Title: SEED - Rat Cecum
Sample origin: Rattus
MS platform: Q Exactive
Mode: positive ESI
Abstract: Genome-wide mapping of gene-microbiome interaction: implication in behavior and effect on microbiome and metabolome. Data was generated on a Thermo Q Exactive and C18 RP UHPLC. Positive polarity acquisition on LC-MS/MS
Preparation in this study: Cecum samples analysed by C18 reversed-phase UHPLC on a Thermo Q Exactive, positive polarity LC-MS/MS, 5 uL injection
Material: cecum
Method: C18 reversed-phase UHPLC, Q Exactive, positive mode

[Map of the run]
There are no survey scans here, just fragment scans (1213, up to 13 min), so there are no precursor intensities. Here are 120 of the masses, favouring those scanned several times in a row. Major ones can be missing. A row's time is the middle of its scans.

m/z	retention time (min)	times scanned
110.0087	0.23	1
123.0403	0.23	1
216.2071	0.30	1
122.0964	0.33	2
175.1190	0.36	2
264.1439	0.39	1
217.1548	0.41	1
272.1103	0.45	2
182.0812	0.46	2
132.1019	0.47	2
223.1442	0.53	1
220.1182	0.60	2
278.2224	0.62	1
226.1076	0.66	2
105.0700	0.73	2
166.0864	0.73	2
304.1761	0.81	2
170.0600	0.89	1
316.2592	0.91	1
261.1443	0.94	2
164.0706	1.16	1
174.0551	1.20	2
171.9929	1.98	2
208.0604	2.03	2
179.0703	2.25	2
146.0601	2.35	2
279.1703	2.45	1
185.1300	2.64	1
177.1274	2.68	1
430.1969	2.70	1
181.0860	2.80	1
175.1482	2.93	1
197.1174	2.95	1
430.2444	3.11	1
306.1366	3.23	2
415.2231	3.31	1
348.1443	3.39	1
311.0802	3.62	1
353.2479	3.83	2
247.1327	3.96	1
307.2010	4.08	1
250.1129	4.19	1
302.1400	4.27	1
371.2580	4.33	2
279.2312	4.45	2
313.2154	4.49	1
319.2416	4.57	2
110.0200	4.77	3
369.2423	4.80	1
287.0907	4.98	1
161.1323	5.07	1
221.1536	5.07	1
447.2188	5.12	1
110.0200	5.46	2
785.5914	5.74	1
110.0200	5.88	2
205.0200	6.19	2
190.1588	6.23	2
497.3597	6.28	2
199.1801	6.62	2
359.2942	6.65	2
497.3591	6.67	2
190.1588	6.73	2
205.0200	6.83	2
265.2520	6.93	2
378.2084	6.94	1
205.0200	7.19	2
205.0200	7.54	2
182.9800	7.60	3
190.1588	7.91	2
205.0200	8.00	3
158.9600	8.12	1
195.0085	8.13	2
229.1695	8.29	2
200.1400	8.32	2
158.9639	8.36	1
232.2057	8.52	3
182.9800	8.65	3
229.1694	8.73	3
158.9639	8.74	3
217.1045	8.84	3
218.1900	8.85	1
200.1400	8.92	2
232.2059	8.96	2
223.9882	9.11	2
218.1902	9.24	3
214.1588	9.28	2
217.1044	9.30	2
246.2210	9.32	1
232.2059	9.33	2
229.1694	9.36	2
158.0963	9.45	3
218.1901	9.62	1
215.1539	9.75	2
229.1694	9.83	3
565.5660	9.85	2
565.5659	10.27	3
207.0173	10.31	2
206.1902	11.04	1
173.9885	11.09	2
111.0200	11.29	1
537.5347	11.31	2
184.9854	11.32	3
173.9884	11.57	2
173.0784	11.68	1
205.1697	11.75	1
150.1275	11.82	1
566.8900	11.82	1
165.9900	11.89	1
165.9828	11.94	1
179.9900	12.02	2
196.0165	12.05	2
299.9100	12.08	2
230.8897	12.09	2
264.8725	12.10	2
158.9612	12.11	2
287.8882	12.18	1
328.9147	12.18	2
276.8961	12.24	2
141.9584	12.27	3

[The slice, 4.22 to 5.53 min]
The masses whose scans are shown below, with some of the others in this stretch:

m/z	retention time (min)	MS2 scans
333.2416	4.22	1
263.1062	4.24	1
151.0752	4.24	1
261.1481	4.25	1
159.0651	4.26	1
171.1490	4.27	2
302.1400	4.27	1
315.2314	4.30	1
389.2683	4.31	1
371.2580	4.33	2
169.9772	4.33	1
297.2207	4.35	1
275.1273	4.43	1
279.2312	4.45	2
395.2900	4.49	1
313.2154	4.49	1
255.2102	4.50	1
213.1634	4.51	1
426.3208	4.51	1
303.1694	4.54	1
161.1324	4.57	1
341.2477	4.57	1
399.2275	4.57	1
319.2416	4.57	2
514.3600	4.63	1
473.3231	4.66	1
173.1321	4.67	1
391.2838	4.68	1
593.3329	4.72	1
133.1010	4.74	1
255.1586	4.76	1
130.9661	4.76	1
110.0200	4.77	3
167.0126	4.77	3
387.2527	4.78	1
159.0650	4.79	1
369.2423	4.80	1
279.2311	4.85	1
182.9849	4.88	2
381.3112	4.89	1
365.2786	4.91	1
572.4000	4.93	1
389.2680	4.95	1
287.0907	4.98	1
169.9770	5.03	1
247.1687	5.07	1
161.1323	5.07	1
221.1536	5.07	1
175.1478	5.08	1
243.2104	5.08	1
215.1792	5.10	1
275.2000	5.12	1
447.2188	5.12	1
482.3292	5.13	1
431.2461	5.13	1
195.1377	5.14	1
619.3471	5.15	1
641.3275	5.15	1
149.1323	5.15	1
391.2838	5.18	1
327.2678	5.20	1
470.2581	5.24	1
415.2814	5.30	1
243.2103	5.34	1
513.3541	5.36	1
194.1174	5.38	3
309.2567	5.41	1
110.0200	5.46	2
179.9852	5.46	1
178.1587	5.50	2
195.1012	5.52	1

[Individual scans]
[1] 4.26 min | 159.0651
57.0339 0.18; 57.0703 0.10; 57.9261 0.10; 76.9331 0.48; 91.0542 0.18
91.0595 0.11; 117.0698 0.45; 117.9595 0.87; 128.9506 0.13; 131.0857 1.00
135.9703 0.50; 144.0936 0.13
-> Ion formula probably C7H11O4+. A better scan would help confirm this.

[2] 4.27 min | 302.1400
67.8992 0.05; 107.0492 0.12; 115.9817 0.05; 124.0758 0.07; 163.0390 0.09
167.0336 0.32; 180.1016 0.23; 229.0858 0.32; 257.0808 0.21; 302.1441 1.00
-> Fragments with one fitting formula: 124.0758 C7H10NO+, 107.0492 C7H7O+. No confident formula. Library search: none.

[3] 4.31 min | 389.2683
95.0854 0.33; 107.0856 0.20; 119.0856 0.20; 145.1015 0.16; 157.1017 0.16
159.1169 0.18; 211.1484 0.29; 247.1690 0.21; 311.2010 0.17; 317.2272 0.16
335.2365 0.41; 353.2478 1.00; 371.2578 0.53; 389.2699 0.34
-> Neutral losses: H2O to 371.2578, 2 H2O to 353.2478, 3 H2O to 335.2365. Assigned product ions: 371.2578 C24H35O3+, 353.2478 C24H33O2+, 335.2365 C24H31O+. Likely formula C24H40O6 ([M+H-2H2O]+, ion C24H37O4+). Confidence 0.82.
Ranked candidates:
3beta,7alpha,12alpha-Trihydroxychol-5-en-24-oic Acid, CC(CCC(=O)O)C1CCC2C3C(O)C=C4CC(O)CCC4(C)C3CC(O)C12C as [M+H-H2O]+ 0.11
CC(CCC(=O)O)C1CCC2C3C(O)C(O)C4CC(O)CCC4(C)C3CC(O)C12C as [M+H-2H2O]+ 0.05
CC(CCC(=O)O)C1CCC2C3C(=O)C(O)C4CC(O)CCC4(C)C3CCC12C as [M+H-H2O]+ 0.04
other 0.80

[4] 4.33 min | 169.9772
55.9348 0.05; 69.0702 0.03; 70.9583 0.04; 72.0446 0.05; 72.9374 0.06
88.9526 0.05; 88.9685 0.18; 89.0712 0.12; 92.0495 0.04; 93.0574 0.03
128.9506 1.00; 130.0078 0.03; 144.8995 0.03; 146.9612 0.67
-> Reads as inorganic or metal-containing ion. Confidence 0.80.

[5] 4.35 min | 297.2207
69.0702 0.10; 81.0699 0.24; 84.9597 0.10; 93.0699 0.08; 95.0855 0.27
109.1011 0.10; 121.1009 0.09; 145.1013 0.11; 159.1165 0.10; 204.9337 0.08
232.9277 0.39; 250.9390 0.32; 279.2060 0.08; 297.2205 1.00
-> Ion formula C21H29O+; adduct and structure open. A better scan would help confirm this.

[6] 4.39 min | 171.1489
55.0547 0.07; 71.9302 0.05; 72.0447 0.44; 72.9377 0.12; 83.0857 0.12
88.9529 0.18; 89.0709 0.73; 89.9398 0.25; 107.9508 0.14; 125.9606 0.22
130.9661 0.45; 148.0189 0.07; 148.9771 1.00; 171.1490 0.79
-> Ion formula probably C9H19N2O+.

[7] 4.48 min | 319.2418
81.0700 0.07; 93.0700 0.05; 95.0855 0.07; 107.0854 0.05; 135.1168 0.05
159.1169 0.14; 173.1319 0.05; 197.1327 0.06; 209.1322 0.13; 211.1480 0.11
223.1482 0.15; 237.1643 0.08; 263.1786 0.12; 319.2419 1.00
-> Neutral losses: C4H8 to 263.1786. Ion formula probably C24H31+. Confidence 0.77.

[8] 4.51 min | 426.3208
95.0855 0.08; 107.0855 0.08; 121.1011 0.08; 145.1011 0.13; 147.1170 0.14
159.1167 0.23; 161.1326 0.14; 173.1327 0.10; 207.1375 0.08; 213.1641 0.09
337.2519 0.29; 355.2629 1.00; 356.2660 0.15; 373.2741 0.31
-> Likely Muricholic acid, CC(CCC(=O)O)C1CCC2C3C(O)C(O)C4CC(O)CCC4(C)C3CCC12C (C24H40O5, [M+NH4]+). Confidence 0.72. Class: Steroids and steroid derivatives.
Ranked candidates for C24H40O5 [M+NH4]+:
Muricholic acid, CC(CCC(=O)O)C1CCC2C3C(O)C(O)C4CC(O)CCC4(C)C3CCC12C 0.72
CC(CCC(=O)O)C1CCC2C3C(O)CC4CC(O)CCC4(C)C3C(O)CC12C 0.05
other 0.23

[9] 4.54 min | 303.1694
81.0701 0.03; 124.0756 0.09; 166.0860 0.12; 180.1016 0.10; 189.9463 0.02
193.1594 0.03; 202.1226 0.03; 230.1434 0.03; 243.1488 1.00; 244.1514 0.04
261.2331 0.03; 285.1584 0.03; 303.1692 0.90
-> Neutral losses: C2H4O2 to 243.1488. Tentatively CCC1=C(C)C(=O)NC1=Cc1[nH]c(C)c(CCC(=O)O)c1C or a related isomer (C17H22N2O3, [M+H]+). Confidence 0.51. Class: Tetrapyrroles and derivatives.
Ranked candidates for C17H22N2O3 [M+H]+:
CCC1=C(C)C(=O)NC1=Cc1[nH]c(C)c(CCC(=O)O)c1C 0.29
CCC1=C(CC)C(=Cc2[nH]cc(CCC(=O)O)c2C)NC1=O 0.05
CCC1=C(C)C(=O)NC1=Cc1cc(C)c(CCCC(=O)O)[nH]1 0.04
other 0.62

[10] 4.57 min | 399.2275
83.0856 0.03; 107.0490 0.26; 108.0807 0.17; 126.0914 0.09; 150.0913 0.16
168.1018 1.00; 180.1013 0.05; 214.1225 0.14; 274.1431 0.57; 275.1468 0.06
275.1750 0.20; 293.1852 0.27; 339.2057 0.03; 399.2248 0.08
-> Likely formula C23H30N2O4 ([M+H]+, ion C23H31N2O4+). Confidence 0.84.

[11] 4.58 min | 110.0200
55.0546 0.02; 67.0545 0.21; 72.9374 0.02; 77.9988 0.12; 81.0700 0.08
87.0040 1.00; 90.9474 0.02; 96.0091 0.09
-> Reads as inorganic or metal-containing ion. A better scan would help confirm this. Confidence 0.90.

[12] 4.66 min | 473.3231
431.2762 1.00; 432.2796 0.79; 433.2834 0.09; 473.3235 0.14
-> Neutral losses: C3H6 to 431.2762. Tentatively CC(C)OC(=O)CCC(C)C1CCC2C3C(O)CC4CC(O)CCC4(C)C3CC(O)C12C or a related isomer (C27H46O5, [M+Na]+). Confidence 0.51.
Ranked candidates for C27H46O5 [M+Na]+:
CC(C)OC(=O)CCC(C)C1CCC2C3C(O)CC4CC(O)CCC4(C)C3CC(O)C12C 0.21
CC(C)OC(=O)CCC(C)C1CCC2C3C(O)C(O)C4CC(O)CCC4(C)C3CCC12C 0.20
CC(C)OC1CC2CC(O)CCC2(C)C2CC(O)C3(C)C(C(C)CCC(=O)O)CCC3C12 0.04
other 0.55

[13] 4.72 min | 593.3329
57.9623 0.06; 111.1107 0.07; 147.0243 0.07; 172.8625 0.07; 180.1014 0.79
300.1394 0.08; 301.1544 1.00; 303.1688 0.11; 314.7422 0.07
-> [M+H]+ of C33H44N4O6; best candidate, uncertain: Urobilinogen, CCC1=C(C)C(Cc2[nH]c(Cc3[nH]c(CC4NC(=O)C(C)=C4CC)c(C)c3CCC(=O)O)c(CCC(=O)O)c2C)NC1=O. Confidence 0.57.
Ranked candidates for C33H44N4O6 [M+H]+:
Urobilinogen, CCC1=C(C)C(Cc2[nH]c(Cc3[nH]c(CC4NC(=O)C(C)=C4CC)c(C)c3CCC(=O)O)c(CCC(=O)O)c2C)NC1=O 0.57
other 0.43

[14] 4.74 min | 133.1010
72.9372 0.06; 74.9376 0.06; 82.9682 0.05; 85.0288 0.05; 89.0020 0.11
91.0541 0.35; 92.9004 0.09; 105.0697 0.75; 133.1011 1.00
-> Neutral losses: C2H4 to 105.0697, C3H6 to 91.0541. Ion formula C10H13+; adduct and structure open. A better scan would help confirm this. Confidence 0.98.
Ranked candidates:
4-tert-Butylphenol, CC(C)(C)c1ccc(O)cc1 as [M+H-H2O]+ 0.16
Cuminyl alcohol, CC(C)c1ccc(CO)cc1 as [M+H-H2O]+ 0.05
2-Methyl-1-phenylpropan-2-ol, CC(C)(O)Cc1ccccc1 as [M+H-H2O]+ 0.05
Dicyclopentadiene, C1=CC2C3C=CC(C3)C2C1 as [M+H]+ 0.04
other 0.70

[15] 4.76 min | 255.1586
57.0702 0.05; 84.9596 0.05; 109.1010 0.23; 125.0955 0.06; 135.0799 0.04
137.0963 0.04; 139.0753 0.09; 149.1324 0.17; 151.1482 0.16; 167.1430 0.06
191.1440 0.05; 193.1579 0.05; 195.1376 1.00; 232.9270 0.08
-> Neutral losses: C2H4O2 to 195.1376, C6H10O4 to 109.1010. Likely formula C14H22O4 ([M+H]+, ion C14H23O4+). Confidence 0.90.

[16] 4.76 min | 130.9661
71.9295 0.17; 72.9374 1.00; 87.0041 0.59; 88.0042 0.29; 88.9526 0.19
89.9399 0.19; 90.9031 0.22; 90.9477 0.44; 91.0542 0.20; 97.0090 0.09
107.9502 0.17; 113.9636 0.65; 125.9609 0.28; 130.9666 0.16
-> Reads as inorganic or metal-containing ion. Confidence 0.80.

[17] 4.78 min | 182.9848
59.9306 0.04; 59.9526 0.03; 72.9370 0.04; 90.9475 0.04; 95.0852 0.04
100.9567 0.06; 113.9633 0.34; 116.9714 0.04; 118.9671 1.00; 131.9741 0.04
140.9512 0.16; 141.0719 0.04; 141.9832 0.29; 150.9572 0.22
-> Reads as inorganic or metal-containing ion. Confidence 0.80.

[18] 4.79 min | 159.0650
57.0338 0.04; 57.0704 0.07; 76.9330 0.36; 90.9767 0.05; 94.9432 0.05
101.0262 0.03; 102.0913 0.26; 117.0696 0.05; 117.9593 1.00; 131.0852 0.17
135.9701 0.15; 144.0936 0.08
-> Reads as inorganic or metal-containing ion. A better scan would help confirm this. Confidence 0.78.

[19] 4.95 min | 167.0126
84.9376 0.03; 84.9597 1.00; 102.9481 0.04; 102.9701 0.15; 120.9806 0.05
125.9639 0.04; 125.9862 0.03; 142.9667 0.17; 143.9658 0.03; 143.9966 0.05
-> Reads as inorganic or metal-containing ion. Confidence 0.80.

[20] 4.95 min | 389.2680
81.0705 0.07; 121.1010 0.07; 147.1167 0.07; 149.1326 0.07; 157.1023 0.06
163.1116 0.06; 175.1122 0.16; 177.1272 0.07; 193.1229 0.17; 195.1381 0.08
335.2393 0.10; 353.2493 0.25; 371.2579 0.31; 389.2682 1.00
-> Neutral losses: H2O to 371.2579. Likely formula C24H36O4 ([M+H]+, ion C24H37O4+). Confidence 0.78.
Ranked candidates for C24H36O4 [M+H]+:
3beta-Hydroxy-7-oxochol-5-en-24-oic Acid, CC(CCC(=O)O)C1CCC2C3C(=O)C=C4CC(O)CCC4(C)C3CCC12C 0.16
3beta-Hydroxy-11-oxo-5beta-chol-8-en-24-oic Acid, CC(CCC(=O)O)C1CCC2C3=C(C(=O)CC21C)C1(C)CCC(O)CC1CC3 0.12
3,6-Diketocholanic acid, CC(CCC(=O)O)C1CCC2C3CC(=O)C4CC(=O)CCC4(C)C3CCC12C 0.10
CC(CCC(=O)O)C1CCC2C3C(=O)CC4CCCCC4(C)C3C(=O)CC12C 0.03
other 0.59

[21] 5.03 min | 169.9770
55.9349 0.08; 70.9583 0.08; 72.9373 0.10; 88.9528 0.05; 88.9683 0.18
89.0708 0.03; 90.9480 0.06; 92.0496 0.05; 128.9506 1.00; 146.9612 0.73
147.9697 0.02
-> Reads as inorganic or metal-containing ion. Confidence 0.80.

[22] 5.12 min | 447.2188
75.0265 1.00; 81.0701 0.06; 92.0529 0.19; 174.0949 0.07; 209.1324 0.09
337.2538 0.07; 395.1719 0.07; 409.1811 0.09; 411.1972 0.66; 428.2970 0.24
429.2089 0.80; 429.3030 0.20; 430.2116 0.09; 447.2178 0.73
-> Neutral losses: H2O to 429.2089, 2 H2O to 411.1972. Fragments with one fitting formula: 81.0701 C6H9+. Ranked ion formulas (unconfirmed): C25H35O5S+ 0.26. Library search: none.

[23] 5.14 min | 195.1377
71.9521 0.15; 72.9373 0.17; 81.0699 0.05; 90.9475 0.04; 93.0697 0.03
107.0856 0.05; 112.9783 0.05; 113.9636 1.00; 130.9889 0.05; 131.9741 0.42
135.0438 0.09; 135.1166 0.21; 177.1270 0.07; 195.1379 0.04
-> Neutral losses: C2H4O2 to 135.1166. Fragment formulas: 177.1270 C12H17O+, 135.1166 C10H15+, 81.0699 C6H9+. Likely formula C12H18O2 ([M+H]+, ion C12H19O2+). Some main peaks are unassigned, so the spectrum may be mixed.

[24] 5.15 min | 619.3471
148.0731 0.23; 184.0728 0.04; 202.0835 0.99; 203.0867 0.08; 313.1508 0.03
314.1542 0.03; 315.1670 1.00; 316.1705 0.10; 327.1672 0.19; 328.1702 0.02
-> Likely Stercobilinogen, CCC1C(=O)NC(Cc2[nH]c(Cc3[nH]c(CC4NC(=O)C(C)C4CC)c(C)c3CCC(=O)O)c(CCC(=O)O)c2C)C1C (C33H48N4O6, [M+Na]+). Confidence 0.77.
Ranked candidates for C33H48N4O6 [M+Na]+:
Stercobilinogen, CCC1C(=O)NC(Cc2[nH]c(Cc3[nH]c(CC4NC(=O)C(C)C4CC)c(C)c3CCC(=O)O)c(CCC(=O)O)c2C)C1C 0.77
other 0.23

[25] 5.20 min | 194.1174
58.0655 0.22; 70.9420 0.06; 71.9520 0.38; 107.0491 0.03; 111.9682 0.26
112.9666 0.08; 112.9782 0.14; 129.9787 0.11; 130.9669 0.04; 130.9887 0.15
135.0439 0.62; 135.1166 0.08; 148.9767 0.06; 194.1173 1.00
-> Neutral losses: C3H9N to 135.0439. Assigned product ions: 135.0439 C8H7O2+, 58.0655 C3H8N+. Likely formula C11H16NO2 ([M]+, ion C11H16NO2+).

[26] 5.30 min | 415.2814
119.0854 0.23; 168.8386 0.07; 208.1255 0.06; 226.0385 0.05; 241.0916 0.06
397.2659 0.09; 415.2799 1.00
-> Ion formula probably C24H40NaO4+. Confidence 0.70.

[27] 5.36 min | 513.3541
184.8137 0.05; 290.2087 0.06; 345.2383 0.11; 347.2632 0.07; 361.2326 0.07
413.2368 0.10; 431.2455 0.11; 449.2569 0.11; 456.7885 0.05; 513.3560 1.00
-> Ion formula probably C30H50NaO5+. This ion alone may not settle the call.

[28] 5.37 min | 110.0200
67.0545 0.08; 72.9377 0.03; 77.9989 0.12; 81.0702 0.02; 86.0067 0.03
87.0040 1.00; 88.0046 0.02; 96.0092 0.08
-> Reads as inorganic or metal-containing ion. A better scan would help confirm this. Confidence 0.90.

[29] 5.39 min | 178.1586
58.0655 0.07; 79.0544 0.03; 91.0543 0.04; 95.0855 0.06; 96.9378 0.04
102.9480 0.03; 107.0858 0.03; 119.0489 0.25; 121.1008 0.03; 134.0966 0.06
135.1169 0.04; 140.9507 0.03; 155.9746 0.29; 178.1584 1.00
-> Ion formula C12H20N+; adduct and structure open.

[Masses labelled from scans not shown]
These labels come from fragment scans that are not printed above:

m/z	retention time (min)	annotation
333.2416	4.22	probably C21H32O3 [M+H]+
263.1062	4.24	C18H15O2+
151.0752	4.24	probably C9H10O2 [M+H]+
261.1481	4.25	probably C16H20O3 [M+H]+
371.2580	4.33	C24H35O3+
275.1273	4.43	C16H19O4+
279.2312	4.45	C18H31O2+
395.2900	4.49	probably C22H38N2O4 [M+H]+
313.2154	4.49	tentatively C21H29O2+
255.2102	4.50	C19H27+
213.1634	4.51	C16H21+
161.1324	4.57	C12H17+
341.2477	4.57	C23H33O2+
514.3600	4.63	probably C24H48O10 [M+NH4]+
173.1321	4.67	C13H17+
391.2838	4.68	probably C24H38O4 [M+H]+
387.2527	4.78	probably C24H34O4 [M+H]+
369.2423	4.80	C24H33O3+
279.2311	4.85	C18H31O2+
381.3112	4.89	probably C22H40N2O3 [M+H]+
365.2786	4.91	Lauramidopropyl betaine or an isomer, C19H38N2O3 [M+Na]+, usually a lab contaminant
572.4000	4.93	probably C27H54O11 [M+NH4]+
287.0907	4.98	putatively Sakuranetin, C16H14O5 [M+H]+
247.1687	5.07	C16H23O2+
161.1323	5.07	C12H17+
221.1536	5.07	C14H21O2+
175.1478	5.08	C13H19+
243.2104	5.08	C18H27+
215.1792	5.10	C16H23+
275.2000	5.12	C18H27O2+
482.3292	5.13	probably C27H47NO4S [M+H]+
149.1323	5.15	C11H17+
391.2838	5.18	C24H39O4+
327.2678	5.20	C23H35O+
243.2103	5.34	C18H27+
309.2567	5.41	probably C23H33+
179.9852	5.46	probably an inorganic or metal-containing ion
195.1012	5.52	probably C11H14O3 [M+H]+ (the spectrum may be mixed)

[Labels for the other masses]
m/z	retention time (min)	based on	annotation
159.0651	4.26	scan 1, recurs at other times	tentatively C7H11O4+ (perhaps background, or a peak's tail)
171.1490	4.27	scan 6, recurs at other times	tentatively C9H19N2O+ (perhaps background, or a peak's tail)
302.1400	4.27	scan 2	unknown
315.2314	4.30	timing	probably [M+H-H2O]+ of the molecule that gives 333.2416 (C21H32O3)
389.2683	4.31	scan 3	probably C24H40O6 [M+H-2H2O]+
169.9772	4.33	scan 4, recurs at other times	probably an inorganic or metal-containing ion (perhaps background, or a peak's tail)
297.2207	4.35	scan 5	probably C21H29O+
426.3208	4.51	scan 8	likely Muricholic acid, C24H40O5 [M+NH4]+
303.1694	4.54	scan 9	tentatively CCC1=C(C)C(=O)NC1=Cc1[nH]c(C)c(CCC(=O)O)c1C or an isomer, C17H22N2O3 [M+H]+
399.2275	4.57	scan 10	probably C23H30N2O4 [M+H]+
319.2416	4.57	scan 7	tentatively C24H31+
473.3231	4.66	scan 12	tentatively CC(C)OC(=O)CCC(C)C1CCC2C3C(O)CC4CC(O)CCC4(C)C3CC(O)C12C or an isomer, C27H46O5 [M+Na]+
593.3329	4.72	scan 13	tentatively Urobilinogen, C33H44N4O6 [M+H]+
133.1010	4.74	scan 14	probably C10H13+
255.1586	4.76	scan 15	probably C14H22O4 [M+H]+
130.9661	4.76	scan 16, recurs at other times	probably an inorganic or metal-containing ion (perhaps background, or a peak's tail)
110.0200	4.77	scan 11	probably an inorganic or metal-containing ion
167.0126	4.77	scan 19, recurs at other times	probably an inorganic or metal-containing ion (perhaps background, or a peak's tail)
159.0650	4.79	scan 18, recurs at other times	probably an inorganic or metal-containing ion (perhaps background, or a peak's tail)
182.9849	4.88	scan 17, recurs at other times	probably an inorganic or metal-containing ion (perhaps background, or a peak's tail)
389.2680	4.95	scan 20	probably C24H36O4 [M+H]+
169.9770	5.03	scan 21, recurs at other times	probably an inorganic or metal-containing ion (perhaps background, or a peak's tail)
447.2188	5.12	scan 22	unknown
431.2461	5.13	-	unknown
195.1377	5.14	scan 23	probably C12H18O2 [M+H]+ (the spectrum may be mixed)
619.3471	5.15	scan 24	likely Stercobilinogen, C33H48N4O6 [M+Na]+
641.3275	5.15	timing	probably [M+2Na-H]+ of the molecule that gives 619.3471 (likely Stercobilinogen)
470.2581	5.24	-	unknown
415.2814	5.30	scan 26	tentatively C24H40NaO4+
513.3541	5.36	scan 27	tentatively C30H50NaO5+
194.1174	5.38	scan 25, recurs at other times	probably C11H16NO2 [M]+ (perhaps background, or a peak's tail)
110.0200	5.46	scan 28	probably an inorganic or metal-containing ion
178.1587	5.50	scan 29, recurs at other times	probably C12H20N+ (perhaps background, or a peak's tail)

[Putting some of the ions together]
- At 4.22 min, 2 masses probably come from one molecule, C21H32O3: 333.2416 [M+H]+ and 315.2314 [M+H-H2O]+.
- At 5.15 min, 2 masses probably come from one molecule, likely Stercobilinogen (C33H48N4O6): 619.3471 [M+Na]+ and 641.3275 [M+2Na-H]+.